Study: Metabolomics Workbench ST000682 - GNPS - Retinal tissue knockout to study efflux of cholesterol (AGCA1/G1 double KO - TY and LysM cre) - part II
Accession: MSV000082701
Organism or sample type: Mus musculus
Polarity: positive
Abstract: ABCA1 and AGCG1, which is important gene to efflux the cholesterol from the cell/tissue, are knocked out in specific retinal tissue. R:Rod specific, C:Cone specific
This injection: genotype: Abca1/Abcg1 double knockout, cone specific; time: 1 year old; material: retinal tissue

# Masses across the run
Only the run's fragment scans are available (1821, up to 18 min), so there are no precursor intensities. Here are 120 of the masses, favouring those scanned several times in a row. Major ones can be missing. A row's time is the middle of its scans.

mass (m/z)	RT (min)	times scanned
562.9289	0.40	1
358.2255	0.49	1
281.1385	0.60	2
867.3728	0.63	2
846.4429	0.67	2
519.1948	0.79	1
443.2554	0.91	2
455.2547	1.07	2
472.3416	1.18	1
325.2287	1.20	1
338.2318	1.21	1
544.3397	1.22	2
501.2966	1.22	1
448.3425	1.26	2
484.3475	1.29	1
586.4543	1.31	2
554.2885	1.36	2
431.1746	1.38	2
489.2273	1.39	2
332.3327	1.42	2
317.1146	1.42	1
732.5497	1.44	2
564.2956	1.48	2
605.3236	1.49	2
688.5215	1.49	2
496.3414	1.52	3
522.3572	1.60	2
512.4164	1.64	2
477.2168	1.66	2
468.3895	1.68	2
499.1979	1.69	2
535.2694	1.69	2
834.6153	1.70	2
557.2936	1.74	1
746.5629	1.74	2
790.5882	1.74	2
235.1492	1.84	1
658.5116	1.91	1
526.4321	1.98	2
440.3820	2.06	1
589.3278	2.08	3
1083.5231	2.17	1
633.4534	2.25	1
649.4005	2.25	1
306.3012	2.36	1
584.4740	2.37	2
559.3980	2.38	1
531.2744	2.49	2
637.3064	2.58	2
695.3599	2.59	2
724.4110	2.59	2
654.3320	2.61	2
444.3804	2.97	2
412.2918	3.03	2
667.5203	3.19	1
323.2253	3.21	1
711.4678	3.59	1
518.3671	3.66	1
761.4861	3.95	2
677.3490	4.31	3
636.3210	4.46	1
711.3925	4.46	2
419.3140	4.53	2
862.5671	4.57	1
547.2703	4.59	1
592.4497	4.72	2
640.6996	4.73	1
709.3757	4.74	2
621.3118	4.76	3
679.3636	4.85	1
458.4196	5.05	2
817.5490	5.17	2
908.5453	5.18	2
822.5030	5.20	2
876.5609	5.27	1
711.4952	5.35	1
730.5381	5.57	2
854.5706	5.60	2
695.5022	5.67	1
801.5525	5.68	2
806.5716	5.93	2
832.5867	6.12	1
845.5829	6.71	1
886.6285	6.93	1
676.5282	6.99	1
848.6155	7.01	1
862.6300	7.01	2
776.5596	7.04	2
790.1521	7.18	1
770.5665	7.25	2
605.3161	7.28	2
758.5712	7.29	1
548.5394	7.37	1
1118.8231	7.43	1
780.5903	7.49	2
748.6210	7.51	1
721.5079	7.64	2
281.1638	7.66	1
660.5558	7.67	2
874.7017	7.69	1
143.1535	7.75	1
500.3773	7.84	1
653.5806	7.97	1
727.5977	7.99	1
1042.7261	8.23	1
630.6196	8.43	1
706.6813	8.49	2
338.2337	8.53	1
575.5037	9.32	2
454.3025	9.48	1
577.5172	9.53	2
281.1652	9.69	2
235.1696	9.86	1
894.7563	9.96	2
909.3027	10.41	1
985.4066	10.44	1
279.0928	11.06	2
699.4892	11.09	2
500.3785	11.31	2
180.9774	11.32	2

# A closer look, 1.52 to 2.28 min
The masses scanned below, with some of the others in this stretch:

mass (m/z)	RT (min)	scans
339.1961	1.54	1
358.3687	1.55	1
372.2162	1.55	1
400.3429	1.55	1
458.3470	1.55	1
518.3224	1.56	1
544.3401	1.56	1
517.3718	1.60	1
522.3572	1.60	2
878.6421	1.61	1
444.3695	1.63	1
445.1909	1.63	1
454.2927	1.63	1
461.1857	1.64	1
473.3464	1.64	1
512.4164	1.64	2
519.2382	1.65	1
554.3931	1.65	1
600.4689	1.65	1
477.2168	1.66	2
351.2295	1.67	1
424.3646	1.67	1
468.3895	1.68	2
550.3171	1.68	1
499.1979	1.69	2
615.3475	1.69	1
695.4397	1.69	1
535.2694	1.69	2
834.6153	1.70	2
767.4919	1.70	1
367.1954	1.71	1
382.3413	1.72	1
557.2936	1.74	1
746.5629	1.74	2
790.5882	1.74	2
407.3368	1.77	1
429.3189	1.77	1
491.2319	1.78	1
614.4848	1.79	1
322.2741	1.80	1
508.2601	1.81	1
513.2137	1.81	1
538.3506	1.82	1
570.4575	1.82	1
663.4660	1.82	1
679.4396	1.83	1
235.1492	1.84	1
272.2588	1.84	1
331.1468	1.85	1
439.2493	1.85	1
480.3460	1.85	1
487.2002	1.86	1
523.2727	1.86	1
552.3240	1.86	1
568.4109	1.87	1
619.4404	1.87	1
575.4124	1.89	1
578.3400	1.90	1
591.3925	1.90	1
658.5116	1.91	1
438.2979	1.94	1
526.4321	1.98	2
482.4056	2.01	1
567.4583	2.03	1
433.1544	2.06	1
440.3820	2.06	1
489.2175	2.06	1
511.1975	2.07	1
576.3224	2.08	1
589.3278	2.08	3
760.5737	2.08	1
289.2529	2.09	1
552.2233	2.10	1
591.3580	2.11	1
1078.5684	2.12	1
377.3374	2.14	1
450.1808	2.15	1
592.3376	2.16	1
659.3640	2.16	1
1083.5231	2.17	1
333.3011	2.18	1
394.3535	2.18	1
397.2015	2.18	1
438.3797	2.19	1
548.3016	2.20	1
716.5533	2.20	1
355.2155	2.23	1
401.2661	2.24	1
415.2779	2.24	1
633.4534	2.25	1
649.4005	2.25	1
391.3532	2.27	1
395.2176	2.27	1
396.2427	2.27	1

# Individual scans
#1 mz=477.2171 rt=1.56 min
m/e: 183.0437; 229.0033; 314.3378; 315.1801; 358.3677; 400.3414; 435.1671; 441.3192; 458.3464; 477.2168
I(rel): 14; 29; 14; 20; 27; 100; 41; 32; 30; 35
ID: Ion formula probably C22H39O7P2+. A better scan would help confirm this. Some main peaks are unassigned, so the spectrum may be mixed.

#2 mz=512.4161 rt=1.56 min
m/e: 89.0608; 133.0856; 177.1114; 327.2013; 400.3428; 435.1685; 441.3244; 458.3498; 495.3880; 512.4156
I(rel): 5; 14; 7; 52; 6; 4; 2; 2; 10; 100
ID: C26H58NO8+; most likely C26H54O8 as [M+NH4]+. No structure assigned. Estimated probability 0.95.
Peak formulas, by exact mass: m/z 133.0856 C6H13O3+; m/z 177.1114 C8H17O4+; m/z 327.2013 C14H31O8+; m/z 400.3428 C23H46NO4+; m/z 495.3880 C26H55O8+ (loss of NH3); m/z 512.4156 C26H58NO8+ (precursor)
Structure candidates for C26H54O8 [M+NH4]+, most likely first: 18% Dodecylheptaglycol, CCCCCCCCCCCCOCCOCCOCCOCCOCCOCCOCCO; 7% CCCCCCCCCCC(C)OCCOCCOCCOCCOCCOCCOCCO (in silico); 6% CCCCCCCC(CCCC)OCCOCCOCCOCCOCCOCCOCCO; 69% other

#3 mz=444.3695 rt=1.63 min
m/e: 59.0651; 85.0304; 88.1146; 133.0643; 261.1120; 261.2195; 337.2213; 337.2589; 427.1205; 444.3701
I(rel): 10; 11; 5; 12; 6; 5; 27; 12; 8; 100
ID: No formula scored well. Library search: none.

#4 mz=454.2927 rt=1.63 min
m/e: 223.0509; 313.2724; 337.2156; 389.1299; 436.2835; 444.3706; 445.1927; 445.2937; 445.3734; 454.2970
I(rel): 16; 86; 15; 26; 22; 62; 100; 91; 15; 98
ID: Fragments are those of a lysophosphatidylethanolamine. Mass fits LPE 16:0, C21H44NO7P, as [M+H]+.
Peak formulas, by exact mass: m/z 223.0509 C11H12O3P+; m/z 313.2724 C19H37O3+; m/z 337.2156 C16H34O5P+; m/z 436.2835 C21H43NO6P+ (loss of H2O); m/z 454.2970 C21H45NO7P+ (precursor)

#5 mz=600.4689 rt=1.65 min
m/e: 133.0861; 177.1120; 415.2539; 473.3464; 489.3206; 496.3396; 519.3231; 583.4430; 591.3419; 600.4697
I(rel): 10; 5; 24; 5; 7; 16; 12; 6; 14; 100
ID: Tentatively Polidocanol, CCCCCCCCCCCCOCCOCCOCCOCCOCCOCCOCCOCCOCCO or a related isomer (C30H62O10, [M+NH4]+).

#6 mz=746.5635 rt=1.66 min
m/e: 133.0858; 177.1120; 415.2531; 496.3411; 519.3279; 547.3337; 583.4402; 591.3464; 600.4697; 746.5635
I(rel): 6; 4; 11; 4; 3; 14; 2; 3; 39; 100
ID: C37H80NO13+; most likely C37H76O13 as [M+NH4]+. No structure assigned.

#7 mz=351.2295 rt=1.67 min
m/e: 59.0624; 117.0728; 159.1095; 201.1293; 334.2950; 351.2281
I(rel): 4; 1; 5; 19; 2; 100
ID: Ion formula probably C22H32NaO2+. This ion alone may not settle the call.

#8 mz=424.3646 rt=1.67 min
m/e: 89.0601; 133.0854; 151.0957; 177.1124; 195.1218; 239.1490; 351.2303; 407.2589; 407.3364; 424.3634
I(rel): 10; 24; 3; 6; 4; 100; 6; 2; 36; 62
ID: Likely Laureth-5, CCCCCCCCCCCCOCCOCCOCCOCCOCCO or a close isomer (C22H46O6, [M+NH4]+). Estimated probability 0.78.
Peak formulas, by exact mass: m/z 239.1490 C10H23O6+; m/z 407.3364 C22H47O6+ (loss of NH3); m/z 424.3634 C22H50NO6+ (precursor)

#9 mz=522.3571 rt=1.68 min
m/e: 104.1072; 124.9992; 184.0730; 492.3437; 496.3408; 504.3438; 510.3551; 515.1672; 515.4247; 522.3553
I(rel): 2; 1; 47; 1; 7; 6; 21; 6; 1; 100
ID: Fragments are those of a lysophosphatidylcholine. Mass fits LPC 18:1, C26H52NO7P, as [M+H]+.
Peak formulas, by exact mass: m/z 104.1072 C5H14NO+; m/z 184.0730 C5H15NO4P+; m/z 496.3408 C24H51NO7P+ (loss of C2H2); m/z 504.3438 C26H51NO6P+ (loss of H2O); m/z 522.3553 C26H53NO7P+ (precursor)

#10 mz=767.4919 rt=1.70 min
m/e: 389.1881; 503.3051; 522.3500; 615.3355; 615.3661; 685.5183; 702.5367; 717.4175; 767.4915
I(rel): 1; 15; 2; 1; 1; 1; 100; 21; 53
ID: Elutes with scan 6, and together they fit one molecule, C37H76O13, as [M+NH4]+ there and [M+K]+ here. That would make the ion C37H76KO13+.

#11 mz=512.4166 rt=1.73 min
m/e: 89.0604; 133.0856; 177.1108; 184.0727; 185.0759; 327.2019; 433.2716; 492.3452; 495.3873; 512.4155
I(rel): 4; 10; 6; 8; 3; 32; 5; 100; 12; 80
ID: C26H58NO8+; most likely C26H54O8 as [M+NH4]+. No structure assigned.

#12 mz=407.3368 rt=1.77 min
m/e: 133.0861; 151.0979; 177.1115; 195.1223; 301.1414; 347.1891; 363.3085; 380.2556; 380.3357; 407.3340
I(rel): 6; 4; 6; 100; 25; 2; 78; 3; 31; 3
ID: Ion formula probably C22H47O6+. May be an in-source fragment. Estimated probability 0.69.
Peak formulas, by exact mass: m/z 195.1223 C8H19O5+; m/z 363.3085 C20H43O5+ (loss of C2H4O); m/z 407.3340 C22H47O6+ (precursor)

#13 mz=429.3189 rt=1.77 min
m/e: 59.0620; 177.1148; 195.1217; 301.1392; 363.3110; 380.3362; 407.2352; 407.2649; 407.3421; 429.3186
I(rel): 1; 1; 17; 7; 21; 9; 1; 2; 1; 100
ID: Tentatively Laureth-5, CCCCCCCCCCCCOCCOCCOCCOCCOCCO or a related isomer (C22H46O6, [M+Na]+). This ion alone may not settle the call. Estimated probability 0.59.
Peak formulas, by exact mass: m/z 195.1217 C8H19O5+; m/z 363.3110 C20H43O5+ (loss of C2H3NaO); m/z 429.3186 C22H46NaO6+ (precursor)

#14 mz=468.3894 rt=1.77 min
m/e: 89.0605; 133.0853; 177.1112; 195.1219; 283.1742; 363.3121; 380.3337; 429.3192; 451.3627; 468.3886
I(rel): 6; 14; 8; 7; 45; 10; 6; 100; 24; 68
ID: Ion formula probably C24H54NO7+.

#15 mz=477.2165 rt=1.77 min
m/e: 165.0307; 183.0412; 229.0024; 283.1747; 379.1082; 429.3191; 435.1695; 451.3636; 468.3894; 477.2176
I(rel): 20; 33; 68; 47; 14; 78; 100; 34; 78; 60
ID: Ion formula probably C22H39O7P2+. A better scan would help confirm this.

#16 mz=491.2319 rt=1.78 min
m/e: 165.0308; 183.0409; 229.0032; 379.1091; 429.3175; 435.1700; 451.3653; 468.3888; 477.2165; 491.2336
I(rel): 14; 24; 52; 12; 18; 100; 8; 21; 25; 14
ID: Ion formula probably C23H41O7P2+. Estimated probability 0.59.
Peak formulas, by exact mass: m/z 165.0308 C5H10O4P+; m/z 229.0032 C5H11O6P2+; m/z 379.1091 C15H25O7P2+; m/z 435.1700 C19H33O7P2+ (loss of C4H8); m/z 477.2165 C22H39O7P2+ (loss of CH2); m/z 491.2336 C23H41O7P2+ (precursor)

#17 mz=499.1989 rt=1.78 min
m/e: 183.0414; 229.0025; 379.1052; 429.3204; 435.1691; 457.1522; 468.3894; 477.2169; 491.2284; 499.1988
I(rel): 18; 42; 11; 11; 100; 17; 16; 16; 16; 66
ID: Ion formula probably C22H38NaO7P2+. This ion alone may not settle the call. Estimated probability 0.68.
Peak formulas, by exact mass: m/z 457.1522 C19H32NaO7P2+ (loss of C3H6); m/z 499.1988 C22H38NaO7P2+ (precursor)

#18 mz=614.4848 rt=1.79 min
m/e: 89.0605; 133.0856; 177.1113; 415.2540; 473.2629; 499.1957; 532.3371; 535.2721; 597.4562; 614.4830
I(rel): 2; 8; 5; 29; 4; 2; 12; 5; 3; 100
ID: C31H68NO10+; most likely C31H64O10 as [M+NH4]+. No structure assigned. Estimated probability 0.83.
Peak formulas, by exact mass: m/z 89.0605 C4H9O2+; m/z 133.0856 C6H13O3+; m/z 177.1113 C8H17O4+; m/z 415.2540 C18H39O10+; m/z 597.4562 C31H65O10+ (loss of NH3); m/z 614.4830 C31H68NO10+ (precursor)
Structure candidates for C31H64O10 [M+NH4]+, most likely first: 17% CCCCCCCCCCCCCOCCOCCOCCOCCOCCOCCOCCOCCOCCO; 7% CC(C)CCCCCCCCCCOCCOCCOCCOCCOCCOCCOCCOCCOCCO; 6% CCCCCCCCCCCC(C)OCCOCCOCCOCCOCCOCCOCCOCCOCCO (in silico); 70% other

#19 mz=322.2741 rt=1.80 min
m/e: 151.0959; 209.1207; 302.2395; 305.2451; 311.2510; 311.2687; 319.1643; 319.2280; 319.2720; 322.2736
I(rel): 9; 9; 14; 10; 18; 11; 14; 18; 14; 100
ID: Ion formula C20H36NO2+; adduct and structure open.

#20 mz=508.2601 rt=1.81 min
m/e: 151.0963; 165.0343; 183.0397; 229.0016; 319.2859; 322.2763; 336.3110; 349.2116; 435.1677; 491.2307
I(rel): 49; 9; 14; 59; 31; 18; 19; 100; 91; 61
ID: No formula scored well. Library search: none.

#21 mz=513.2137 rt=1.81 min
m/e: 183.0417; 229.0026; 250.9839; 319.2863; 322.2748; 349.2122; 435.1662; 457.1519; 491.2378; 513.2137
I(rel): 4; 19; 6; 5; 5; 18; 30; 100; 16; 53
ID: Precursor loses C4H8 to 457.1519, C6H6 to 435.1662. No formula scored well. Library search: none.

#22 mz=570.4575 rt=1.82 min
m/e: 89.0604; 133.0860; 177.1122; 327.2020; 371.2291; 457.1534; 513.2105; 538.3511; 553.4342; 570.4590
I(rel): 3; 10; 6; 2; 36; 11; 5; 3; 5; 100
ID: C29H64NO9+; most likely C29H60O9 as [M+NH4]+. No structure assigned. Estimated probability 0.92.
Peak formulas, by exact mass: m/z 89.0604 C4H9O2+; m/z 133.0860 C6H13O3+; m/z 177.1122 C8H17O4+; m/z 327.2020 C14H31O8+; m/z 371.2291 C16H35O9+; m/z 553.4342 C29H61O9+ (loss of NH3); m/z 570.4590 C29H64NO9+ (precursor)
Structure candidates for C29H60O9 [M+NH4]+, most likely first: 23% CCCCCCCCCCCC(C)OCCOCCOCCOCCOCCOCCOCCOCCO; 6% CCCCCCCCCCCCCOCCOCCOCCOCCOCCOCCOCCOCCO; 3% CCCCCCC(CCCCCC)OCCOCCOCCOCCOCCOCCOCCOCCO (in silico); 68% other

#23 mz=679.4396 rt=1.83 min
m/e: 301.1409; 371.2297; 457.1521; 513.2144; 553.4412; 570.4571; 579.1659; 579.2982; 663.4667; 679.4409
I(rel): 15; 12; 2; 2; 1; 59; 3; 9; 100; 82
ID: Ion formula probably C33H68KO11+. This ion alone may not settle the call.

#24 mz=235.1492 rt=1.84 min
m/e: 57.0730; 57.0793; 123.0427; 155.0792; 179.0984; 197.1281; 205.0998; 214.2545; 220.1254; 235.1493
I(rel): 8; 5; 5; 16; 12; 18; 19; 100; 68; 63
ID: Ion formula probably C18H19+. A better scan would help confirm this.

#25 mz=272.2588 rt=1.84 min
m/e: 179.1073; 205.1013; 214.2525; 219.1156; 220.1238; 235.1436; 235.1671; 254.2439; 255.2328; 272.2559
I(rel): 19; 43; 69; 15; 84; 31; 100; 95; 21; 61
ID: Precursor loses NH3 to 255.2328. No formula scored well. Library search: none.

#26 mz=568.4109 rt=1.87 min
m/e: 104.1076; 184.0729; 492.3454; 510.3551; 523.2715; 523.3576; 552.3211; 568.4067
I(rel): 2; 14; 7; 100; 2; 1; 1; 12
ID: Formula candidates: C34H54N3O4+ 0.12. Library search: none.

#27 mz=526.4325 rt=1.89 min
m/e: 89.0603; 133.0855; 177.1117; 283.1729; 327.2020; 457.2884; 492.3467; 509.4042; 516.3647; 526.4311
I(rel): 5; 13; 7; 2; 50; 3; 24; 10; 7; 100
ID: C27H60NO8+; most likely C27H56O8 as [M+NH4]+. No structure assigned. Estimated probability 0.89.
Peak formulas, by exact mass: m/z 327.2020 C14H31O8+; m/z 509.4042 C27H57O8+ (loss of NH3); m/z 526.4311 C27H60NO8+ (precursor)

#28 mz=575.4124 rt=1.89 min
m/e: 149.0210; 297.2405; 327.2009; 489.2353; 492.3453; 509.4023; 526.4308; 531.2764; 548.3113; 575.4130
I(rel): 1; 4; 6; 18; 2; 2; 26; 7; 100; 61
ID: Comes out with scan 22, and the two masses fit one molecule, C29H60O9, as [M+NH4]+ there and [M+Na]+ here. The ion is then C29H60NaO9+.

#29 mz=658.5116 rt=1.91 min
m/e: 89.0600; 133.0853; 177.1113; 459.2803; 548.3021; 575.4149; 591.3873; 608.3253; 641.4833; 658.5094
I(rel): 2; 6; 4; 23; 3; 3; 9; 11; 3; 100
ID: C33H72NO11+; most likely C33H68O11 as [M+NH4]+. No structure assigned. Estimated probability 0.95.
Peak formulas, by exact mass: m/z 89.0600 C4H9O2+; m/z 133.0853 C6H13O3+; m/z 177.1113 C8H17O4+; m/z 459.2803 C20H43O11+; m/z 641.4833 C33H69O11+ (loss of NH3); m/z 658.5094 C33H72NO11+ (precursor)
Structure candidates for C33H68O11 [M+NH4]+, most likely first: 13% CCCCCCCCCCCC(C)OCCOCCOCCOCCOCCOCCOCCOCCOCCOCCO; 7% C13-Alcohol-10-ethoxylate, CCCCCCCCCCCCCOCCOCCOCCOCCOCCOCCOCCOCCOCCOCCO; 80% other

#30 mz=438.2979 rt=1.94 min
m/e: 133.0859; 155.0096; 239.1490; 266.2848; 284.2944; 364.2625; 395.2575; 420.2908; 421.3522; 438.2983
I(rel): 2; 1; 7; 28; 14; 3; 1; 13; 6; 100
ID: [M+H]+ of LPE O-16:1, C21H44NO6P. Estimated probability 0.92.
Peak formulas, by exact mass: m/z 155.0096 C3H8O5P+; m/z 266.2848 C18H36N+; m/z 284.2944 C18H38NO+; m/z 364.2625 C18H39NO4P+ (loss of C3H6O2); m/z 395.2575 C19H40O6P+ (loss of C2H5N); m/z 438.2983 C21H45NO6P+ (precursor)

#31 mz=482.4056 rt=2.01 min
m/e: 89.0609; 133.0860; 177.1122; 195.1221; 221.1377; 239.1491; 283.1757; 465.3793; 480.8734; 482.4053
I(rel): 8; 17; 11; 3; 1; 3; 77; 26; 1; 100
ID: C25H56NO7+; most likely C25H52O7 as [M+NH4]+. No structure assigned. Estimated probability 0.94.
Peak formulas, by exact mass: m/z 239.1491 C10H23O6+; m/z 283.1757 C12H27O7+; m/z 465.3793 C25H53O7+ (loss of NH3); m/z 482.4053 C25H56NO7+ (precursor)
Structure candidates for C25H52O7 [M+NH4]+, most likely first: 22% CCCCCCCCCCCCCOCCOCCOCCOCCOCCOCCO; 10% CCCCCCCCCCCC(C)OCCOCCOCCOCCOCCOCCO (in silico); 68% other

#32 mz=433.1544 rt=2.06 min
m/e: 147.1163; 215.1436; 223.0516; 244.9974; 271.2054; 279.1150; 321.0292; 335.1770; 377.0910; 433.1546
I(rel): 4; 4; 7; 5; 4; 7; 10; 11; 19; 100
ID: Precursor loses C4H8 to 377.0910, H3PO4 to 335.1770. Fragments with one fitting formula: 147.1163 C11H15+. Formula candidates: C24H27NaO4P+ 0.10. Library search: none.

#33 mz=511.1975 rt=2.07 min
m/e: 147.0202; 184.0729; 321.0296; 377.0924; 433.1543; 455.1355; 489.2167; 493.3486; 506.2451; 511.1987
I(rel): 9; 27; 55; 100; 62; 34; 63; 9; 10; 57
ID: C23H38NaO7P2+; most likely C23H38O7P2 as [M+Na]+. No structure assigned. This ion alone may not settle the call. Estimated probability 0.75.
Peak formulas, by exact mass: m/z 321.0296 C11H15O7P2+; m/z 377.0924 C15H23O7P2+; m/z 433.1543 C19H31O7P2+ (loss of C4H7Na); m/z 455.1355 C19H30NaO7P2+ (loss of C4H8); m/z 511.1987 C23H38NaO7P2+ (precursor)

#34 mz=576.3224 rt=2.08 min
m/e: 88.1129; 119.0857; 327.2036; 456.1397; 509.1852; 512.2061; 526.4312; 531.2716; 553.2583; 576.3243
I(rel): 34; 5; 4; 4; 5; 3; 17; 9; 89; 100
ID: Fragments with one fitting formula: 119.0857 C9H11+, 88.1129 C5H14N+. No formula scored well. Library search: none.

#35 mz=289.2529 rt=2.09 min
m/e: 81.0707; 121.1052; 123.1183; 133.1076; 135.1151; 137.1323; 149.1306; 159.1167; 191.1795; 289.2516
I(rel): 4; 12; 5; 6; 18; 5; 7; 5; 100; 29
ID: Ion formula C20H33O+; adduct and structure open. A better scan would help confirm this. Estimated probability 0.95.
Peak formulas, by exact mass: m/z 81.0707 C6H9+; m/z 137.1323 C10H17+; m/z 159.1167 C12H15+; m/z 191.1795 C14H23+ (loss of C6H10O); m/z 289.2516 C20H33O+ (precursor)

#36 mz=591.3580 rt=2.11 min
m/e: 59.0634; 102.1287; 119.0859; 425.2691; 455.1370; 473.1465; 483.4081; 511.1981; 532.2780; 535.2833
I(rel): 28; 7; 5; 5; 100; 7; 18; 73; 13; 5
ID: Fragments with one fitting formula: 119.0859 C9H11+, 102.1287 C6H16N+. No formula scored well. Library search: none.

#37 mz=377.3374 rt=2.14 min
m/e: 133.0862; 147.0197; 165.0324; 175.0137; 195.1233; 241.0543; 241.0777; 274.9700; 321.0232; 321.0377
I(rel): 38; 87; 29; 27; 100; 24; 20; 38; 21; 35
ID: Fragments with one fitting formula: 133.0862 C6H13O3+. Possible markers: 133.0862 (polyethylene glycol unit). No formula scored well. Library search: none.

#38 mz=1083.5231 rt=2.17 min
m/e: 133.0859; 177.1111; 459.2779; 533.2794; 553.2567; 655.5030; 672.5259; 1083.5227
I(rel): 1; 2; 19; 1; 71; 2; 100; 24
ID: C66H76NaO12+; most likely C33H38O6 as [2M+Na]+. No structure assigned. This ion alone may not settle the call. Estimated probability 0.83.
Peak formulas, by exact mass: m/z 459.2779 C20H43O11+; m/z 1083.5227 C66H76NaO12+ (precursor)

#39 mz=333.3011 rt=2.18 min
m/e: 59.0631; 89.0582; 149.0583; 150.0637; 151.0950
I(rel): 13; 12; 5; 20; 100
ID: Ion formula probably C19H41O4+. This ion alone may not settle the call.

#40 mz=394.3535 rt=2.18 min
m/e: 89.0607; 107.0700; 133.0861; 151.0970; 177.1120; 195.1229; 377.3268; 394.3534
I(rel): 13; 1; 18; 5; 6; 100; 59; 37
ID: C21H48NO5+; most likely C21H44O5 as [M+NH4]+. No structure assigned. Estimated probability 0.95.
Peak formulas, by exact mass: m/z 151.0970 C6H15O4+; m/z 195.1229 C8H19O5+; m/z 377.3268 C21H45O5+ (loss of NH3); m/z 394.3534 C21H48NO5+ (precursor)
Structure candidates for C21H44O5 [M+NH4]+, most likely first: 26% 2-[2-[2-(2-tridecoxyethoxy)ethoxy]ethoxy]ethanol, CCCCCCCCCCCCCOCCOCCOCCOCCO; 3% 2-[2-[2-[2-(11-methyldodecoxy)ethoxy]ethoxy]ethoxy]ethanol, CC(C)CCCCCCCCCCOCCOCCOCCOCCO; 71% other

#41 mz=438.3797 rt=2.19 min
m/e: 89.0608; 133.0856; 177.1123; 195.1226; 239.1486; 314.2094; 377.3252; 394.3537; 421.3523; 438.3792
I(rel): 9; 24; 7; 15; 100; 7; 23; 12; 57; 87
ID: C23H52NO6+; most likely C23H48O6 as [M+NH4]+. No structure assigned. Estimated probability 0.95. Likely class: Organooxygen compounds.
Peak formulas, by exact mass: m/z 195.1226 C8H19O5+; m/z 239.1486 C10H23O6+; m/z 377.3252 C21H45O5+ (loss of C2H7NO); m/z 421.3523 C23H49O6+ (loss of NH3); m/z 438.3792 C23H52NO6+ (precursor)
Structure candidates for C23H48O6 [M+NH4]+, most likely first: 20% 2-[2-[2-[2-(2-tridecoxyethoxy)ethoxy]ethoxy]ethoxy]ethanol, CCCCCCCCCCCCCOCCOCCOCCOCCOCCO; 8% CCCCCCCCCCCC(C)OCCOCCOCCOCCOCCO (in silico); 3% CC(C)CC(C)CCCC(C)CCOCCOCCOCCOCCOCCO; 69% other

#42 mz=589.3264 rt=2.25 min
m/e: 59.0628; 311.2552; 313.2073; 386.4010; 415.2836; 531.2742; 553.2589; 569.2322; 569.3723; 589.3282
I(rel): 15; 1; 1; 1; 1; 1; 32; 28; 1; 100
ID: Ion formula probably C35H45N2O6+. This ion alone may not settle the call.

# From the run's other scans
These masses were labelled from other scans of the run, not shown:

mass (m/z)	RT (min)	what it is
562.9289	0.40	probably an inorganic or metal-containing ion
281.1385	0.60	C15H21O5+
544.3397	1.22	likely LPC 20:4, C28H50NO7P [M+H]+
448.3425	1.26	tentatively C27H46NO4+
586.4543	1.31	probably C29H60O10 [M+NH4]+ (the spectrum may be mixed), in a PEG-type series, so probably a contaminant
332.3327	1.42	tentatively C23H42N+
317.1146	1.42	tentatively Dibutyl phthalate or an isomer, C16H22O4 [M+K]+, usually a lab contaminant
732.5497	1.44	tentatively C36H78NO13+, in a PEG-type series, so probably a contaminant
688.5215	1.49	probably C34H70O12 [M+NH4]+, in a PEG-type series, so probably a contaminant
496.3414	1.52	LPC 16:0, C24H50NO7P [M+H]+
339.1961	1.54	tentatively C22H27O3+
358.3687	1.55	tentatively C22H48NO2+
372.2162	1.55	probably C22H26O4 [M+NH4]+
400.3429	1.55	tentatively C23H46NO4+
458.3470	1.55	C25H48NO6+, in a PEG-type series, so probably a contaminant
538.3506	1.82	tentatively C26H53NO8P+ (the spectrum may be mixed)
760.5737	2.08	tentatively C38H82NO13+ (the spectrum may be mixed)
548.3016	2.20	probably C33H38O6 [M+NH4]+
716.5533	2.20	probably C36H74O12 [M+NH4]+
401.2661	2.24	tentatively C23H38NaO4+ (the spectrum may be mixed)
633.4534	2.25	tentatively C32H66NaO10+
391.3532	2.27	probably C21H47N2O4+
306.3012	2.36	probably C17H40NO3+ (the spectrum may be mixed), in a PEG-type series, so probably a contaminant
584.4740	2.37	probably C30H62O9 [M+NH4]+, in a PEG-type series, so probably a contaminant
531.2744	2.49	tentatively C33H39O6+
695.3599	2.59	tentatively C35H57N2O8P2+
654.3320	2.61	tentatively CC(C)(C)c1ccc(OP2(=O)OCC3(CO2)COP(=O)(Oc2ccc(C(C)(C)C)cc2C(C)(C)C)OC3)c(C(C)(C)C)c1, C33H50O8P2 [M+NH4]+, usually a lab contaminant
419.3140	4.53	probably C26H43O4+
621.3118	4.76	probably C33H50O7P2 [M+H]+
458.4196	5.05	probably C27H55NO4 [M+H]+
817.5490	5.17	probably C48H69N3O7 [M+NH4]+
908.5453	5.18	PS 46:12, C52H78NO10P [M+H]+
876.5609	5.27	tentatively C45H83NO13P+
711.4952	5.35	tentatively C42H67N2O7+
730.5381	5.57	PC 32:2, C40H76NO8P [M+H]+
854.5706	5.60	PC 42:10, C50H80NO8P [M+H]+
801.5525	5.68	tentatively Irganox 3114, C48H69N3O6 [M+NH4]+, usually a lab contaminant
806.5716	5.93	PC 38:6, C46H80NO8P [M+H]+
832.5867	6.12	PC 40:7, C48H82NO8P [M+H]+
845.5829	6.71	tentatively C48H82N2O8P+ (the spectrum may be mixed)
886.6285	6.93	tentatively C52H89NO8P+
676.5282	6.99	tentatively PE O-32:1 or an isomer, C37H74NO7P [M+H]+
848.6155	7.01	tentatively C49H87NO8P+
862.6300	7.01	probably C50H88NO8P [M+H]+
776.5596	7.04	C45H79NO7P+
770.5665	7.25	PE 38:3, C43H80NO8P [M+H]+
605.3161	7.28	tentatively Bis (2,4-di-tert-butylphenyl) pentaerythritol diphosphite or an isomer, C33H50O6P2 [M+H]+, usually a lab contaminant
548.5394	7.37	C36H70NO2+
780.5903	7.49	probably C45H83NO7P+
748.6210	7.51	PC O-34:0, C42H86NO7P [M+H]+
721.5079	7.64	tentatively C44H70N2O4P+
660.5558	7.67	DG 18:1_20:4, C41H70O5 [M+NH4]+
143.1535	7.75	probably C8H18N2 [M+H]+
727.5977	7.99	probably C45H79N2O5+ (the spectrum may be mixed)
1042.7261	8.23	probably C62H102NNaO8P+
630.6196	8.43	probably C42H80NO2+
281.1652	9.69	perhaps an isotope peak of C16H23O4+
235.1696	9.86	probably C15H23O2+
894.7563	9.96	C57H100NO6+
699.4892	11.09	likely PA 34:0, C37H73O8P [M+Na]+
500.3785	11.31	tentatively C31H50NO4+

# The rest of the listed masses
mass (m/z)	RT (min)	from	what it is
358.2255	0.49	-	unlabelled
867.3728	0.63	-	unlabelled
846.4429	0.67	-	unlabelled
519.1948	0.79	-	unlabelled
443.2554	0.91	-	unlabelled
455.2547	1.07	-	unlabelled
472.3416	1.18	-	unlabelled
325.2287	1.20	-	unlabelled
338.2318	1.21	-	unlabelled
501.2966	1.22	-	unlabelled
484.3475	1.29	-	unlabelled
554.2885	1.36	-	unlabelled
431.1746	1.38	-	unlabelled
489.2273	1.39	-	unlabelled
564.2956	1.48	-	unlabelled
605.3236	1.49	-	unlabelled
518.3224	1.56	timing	probably [M+Na]+ of the molecule that gives 496.3414 (LPC 16:0)
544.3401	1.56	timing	probably [M+Na]+ of the molecule that gives 522.3572 (LPC 18:1)
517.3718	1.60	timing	probably [M+Na]+ of the molecule that gives 512.4164 (C26H54O8), in a PEG-type series, so probably a contaminant
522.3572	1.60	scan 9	LPC 18:1, C26H52NO7P [M+H]+
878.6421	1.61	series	likely an ethoxylated polymer, one of a series 44.026 Da apart in neutral mass
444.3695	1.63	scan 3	unlabelled
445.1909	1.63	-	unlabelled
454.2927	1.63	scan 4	LPE 16:0, C21H44NO7P [M+H]+
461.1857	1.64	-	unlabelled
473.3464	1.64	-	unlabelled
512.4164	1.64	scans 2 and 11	probably C26H54O8 [M+NH4]+, in a PEG-type series, so probably a contaminant
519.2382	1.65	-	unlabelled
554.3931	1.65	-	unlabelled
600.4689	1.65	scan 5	tentatively Polidocanol or an isomer, C30H62O10 [M+NH4]+, usually a lab contaminant
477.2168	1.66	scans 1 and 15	tentatively C22H39O7P2+ (the spectrum may be mixed)
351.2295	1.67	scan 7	tentatively C22H32NaO2+
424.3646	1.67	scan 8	likely Laureth-5 or an isomer, C22H46O6 [M+NH4]+, usually a lab contaminant
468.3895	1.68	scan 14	tentatively C24H54NO7+, in a PEG-type series, so probably a contaminant
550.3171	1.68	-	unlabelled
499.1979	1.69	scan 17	tentatively C22H38NaO7P2+
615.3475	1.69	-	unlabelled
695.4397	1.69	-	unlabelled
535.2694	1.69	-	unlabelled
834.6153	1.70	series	likely an ethoxylated polymer, one of a series 44.026 Da apart in neutral mass
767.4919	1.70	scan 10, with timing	probably [M+K]+ of the molecule that gives 746.5629 (C37H76O13), in a PEG-type series, so probably a contaminant
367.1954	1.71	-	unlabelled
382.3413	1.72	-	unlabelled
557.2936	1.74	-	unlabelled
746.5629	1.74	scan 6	probably C37H76O13 [M+NH4]+, in a PEG-type series, so probably a contaminant
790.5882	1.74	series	likely an ethoxylated polymer, one of a series 44.026 Da apart in neutral mass
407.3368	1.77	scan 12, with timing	probably [M+H]+ of the molecule that gives 429.3189 (tentatively Laureth-5 or an isomer), usually a lab contaminant
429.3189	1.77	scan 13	tentatively Laureth-5 or an isomer, C22H46O6 [M+Na]+, usually a lab contaminant
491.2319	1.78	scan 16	tentatively C23H41O7P2+
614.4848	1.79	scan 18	probably C31H64O10 [M+NH4]+, in a PEG-type series, so probably a contaminant
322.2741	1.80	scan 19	probably C20H36NO2+
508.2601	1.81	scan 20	unlabelled
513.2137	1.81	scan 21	unlabelled
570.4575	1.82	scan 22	probably C29H60O9 [M+NH4]+, in a PEG-type series, so probably a contaminant
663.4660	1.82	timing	probably [M+Na]+ of the molecule that gives 658.5116 (C33H68O11), in a PEG-type series, so probably a contaminant
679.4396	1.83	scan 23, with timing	probably [M+K]+ of the molecule that gives 658.5116 (C33H68O11), in a PEG-type series, so probably a contaminant
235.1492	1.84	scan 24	tentatively C18H19+
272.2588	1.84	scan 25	unlabelled
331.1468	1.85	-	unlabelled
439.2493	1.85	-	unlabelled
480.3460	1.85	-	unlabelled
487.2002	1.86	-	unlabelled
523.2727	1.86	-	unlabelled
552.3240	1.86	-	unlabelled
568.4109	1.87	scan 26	unlabelled
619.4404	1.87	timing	probably [M+Na]+ of the molecule that gives 614.4848 (C31H64O10), in a PEG-type series, so probably a contaminant
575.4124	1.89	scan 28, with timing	probably [M+Na]+ of the molecule that gives 570.4575 (C29H60O9), in a PEG-type series, so probably a contaminant
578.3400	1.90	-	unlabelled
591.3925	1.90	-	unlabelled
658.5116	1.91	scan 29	probably C33H68O11 [M+NH4]+, in a PEG-type series, so probably a contaminant
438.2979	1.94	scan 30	LPE O-16:1, C21H44NO6P [M+H]+
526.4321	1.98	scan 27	probably C27H56O8 [M+NH4]+, in a PEG-type series, so probably a contaminant
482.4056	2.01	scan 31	probably C25H52O7 [M+NH4]+, in a PEG-type series, so probably a contaminant
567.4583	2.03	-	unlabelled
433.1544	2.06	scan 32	unlabelled
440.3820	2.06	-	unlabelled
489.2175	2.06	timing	probably [M+H]+ of the molecule that gives 511.1975 (C23H38O7P2)
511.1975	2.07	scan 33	probably C23H38O7P2 [M+Na]+
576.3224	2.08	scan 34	unlabelled
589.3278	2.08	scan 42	tentatively C35H45N2O6+
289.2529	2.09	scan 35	probably C20H33O+
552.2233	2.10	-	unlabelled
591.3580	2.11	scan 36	unlabelled
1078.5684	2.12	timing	probably [2M+NH4]+ of the molecule that gives 548.3016 (C33H38O6)
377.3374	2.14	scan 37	unlabelled
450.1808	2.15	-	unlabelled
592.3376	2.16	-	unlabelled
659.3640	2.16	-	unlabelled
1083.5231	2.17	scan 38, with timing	probably [2M+Na]+ of the molecule that gives 548.3016 (C33H38O6)
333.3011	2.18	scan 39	tentatively C19H41O4+
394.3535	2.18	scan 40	probably C21H44O5 [M+NH4]+, in a PEG-type series, so probably a contaminant
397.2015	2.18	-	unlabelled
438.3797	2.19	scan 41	probably C23H48O6 [M+NH4]+, in a PEG-type series, so probably a contaminant
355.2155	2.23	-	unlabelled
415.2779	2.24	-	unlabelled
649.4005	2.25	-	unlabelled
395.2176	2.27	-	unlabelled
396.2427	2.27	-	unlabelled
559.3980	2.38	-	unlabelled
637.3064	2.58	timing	probably [M+H]+ of the molecule that gives 654.3320 (C33H50O8P2), usually a lab contaminant
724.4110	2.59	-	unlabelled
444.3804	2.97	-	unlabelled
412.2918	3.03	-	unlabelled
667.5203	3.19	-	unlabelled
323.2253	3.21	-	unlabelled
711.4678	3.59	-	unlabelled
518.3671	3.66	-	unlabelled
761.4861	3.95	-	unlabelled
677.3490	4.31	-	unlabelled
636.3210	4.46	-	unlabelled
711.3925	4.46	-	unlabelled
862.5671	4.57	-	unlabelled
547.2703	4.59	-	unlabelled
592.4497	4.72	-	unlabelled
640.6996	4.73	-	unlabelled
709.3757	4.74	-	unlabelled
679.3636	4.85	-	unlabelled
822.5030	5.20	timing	probably [M+Na]+ of the molecule that gives 817.5490 (C48H69N3O7)
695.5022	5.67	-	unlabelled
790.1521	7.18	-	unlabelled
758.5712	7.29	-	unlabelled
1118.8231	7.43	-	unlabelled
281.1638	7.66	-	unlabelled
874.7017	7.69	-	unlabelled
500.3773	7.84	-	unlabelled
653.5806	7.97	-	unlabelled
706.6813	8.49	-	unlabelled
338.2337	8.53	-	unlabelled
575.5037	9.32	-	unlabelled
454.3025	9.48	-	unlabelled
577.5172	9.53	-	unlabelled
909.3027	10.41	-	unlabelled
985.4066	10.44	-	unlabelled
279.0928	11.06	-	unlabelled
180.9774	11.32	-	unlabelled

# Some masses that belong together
- At 1.52 min, 2 masses probably come from one molecule, LPC 16:0 (C24H50NO7P): 496.3414 [M+H]+ and 518.3224 [M+Na]+.
- At 1.60 min, 2 masses probably come from one molecule, LPC 18:1 (C26H52NO7P): 522.3572 [M+H]+ and 544.3401 [M+Na]+.
- At 1.64 min, 2 masses probably come from one molecule, C26H54O8, in a PEG-type series, so probably a contaminant: 512.4164 [M+NH4]+ and 517.3718 [M+Na]+.
- At 1.74 min, 2 masses probably come from one molecule, C37H76O13, in a PEG-type series, so probably a contaminant: 746.5629 [M+NH4]+ and 767.4919 [M+K]+.
- At 1.77 min, 2 masses probably come from one molecule, tentatively Laureth-5 or an isomer (C22H46O6), usually a lab contaminant: 429.3189 [M+Na]+ and 407.3368 [M+H]+.
- At 1.79 min, 2 masses probably come from one molecule, C31H64O10, in a PEG-type series, so probably a contaminant: 614.4848 [M+NH4]+ and 619.4404 [M+Na]+.
- At 1.82 min, 2 masses probably come from one molecule, C29H60O9, in a PEG-type series, so probably a contaminant: 570.4575 [M+NH4]+ and 575.4124 [M+Na]+.
- At 1.91 min, 3 masses probably come from one molecule, C33H68O11, in a PEG-type series, so probably a contaminant: 658.5116 [M+NH4]+, 663.4660 [M+Na]+ and 679.4396 [M+K]+.
- At 2.07 min, 2 masses probably come from one molecule, C23H38O7P2: 511.1975 [M+Na]+ and 489.2175 [M+H]+.
- At 2.20 min, 3 masses probably come from one molecule, C33H38O6: 548.3016 [M+NH4]+, 1083.5231 [2M+Na]+ and 1078.5684 [2M+NH4]+.
- At 2.61 min, 2 masses probably come from one molecule, tentatively CC(C)(C)c1ccc(OP2(=O)OCC3(CO2)COP(=O)(Oc2ccc(C(C)(C)C)cc2C(C)(C)C)OC3)c(C(C)(C)C)c1 (C33H50O8P2), usually a lab contaminant: 654.3320 [M+NH4]+ and 637.3064 [M+H]+.
- At 5.17 min, 2 masses probably come from one molecule, C48H69N3O7: 817.5490 [M+NH4]+ and 822.5030 [M+Na]+.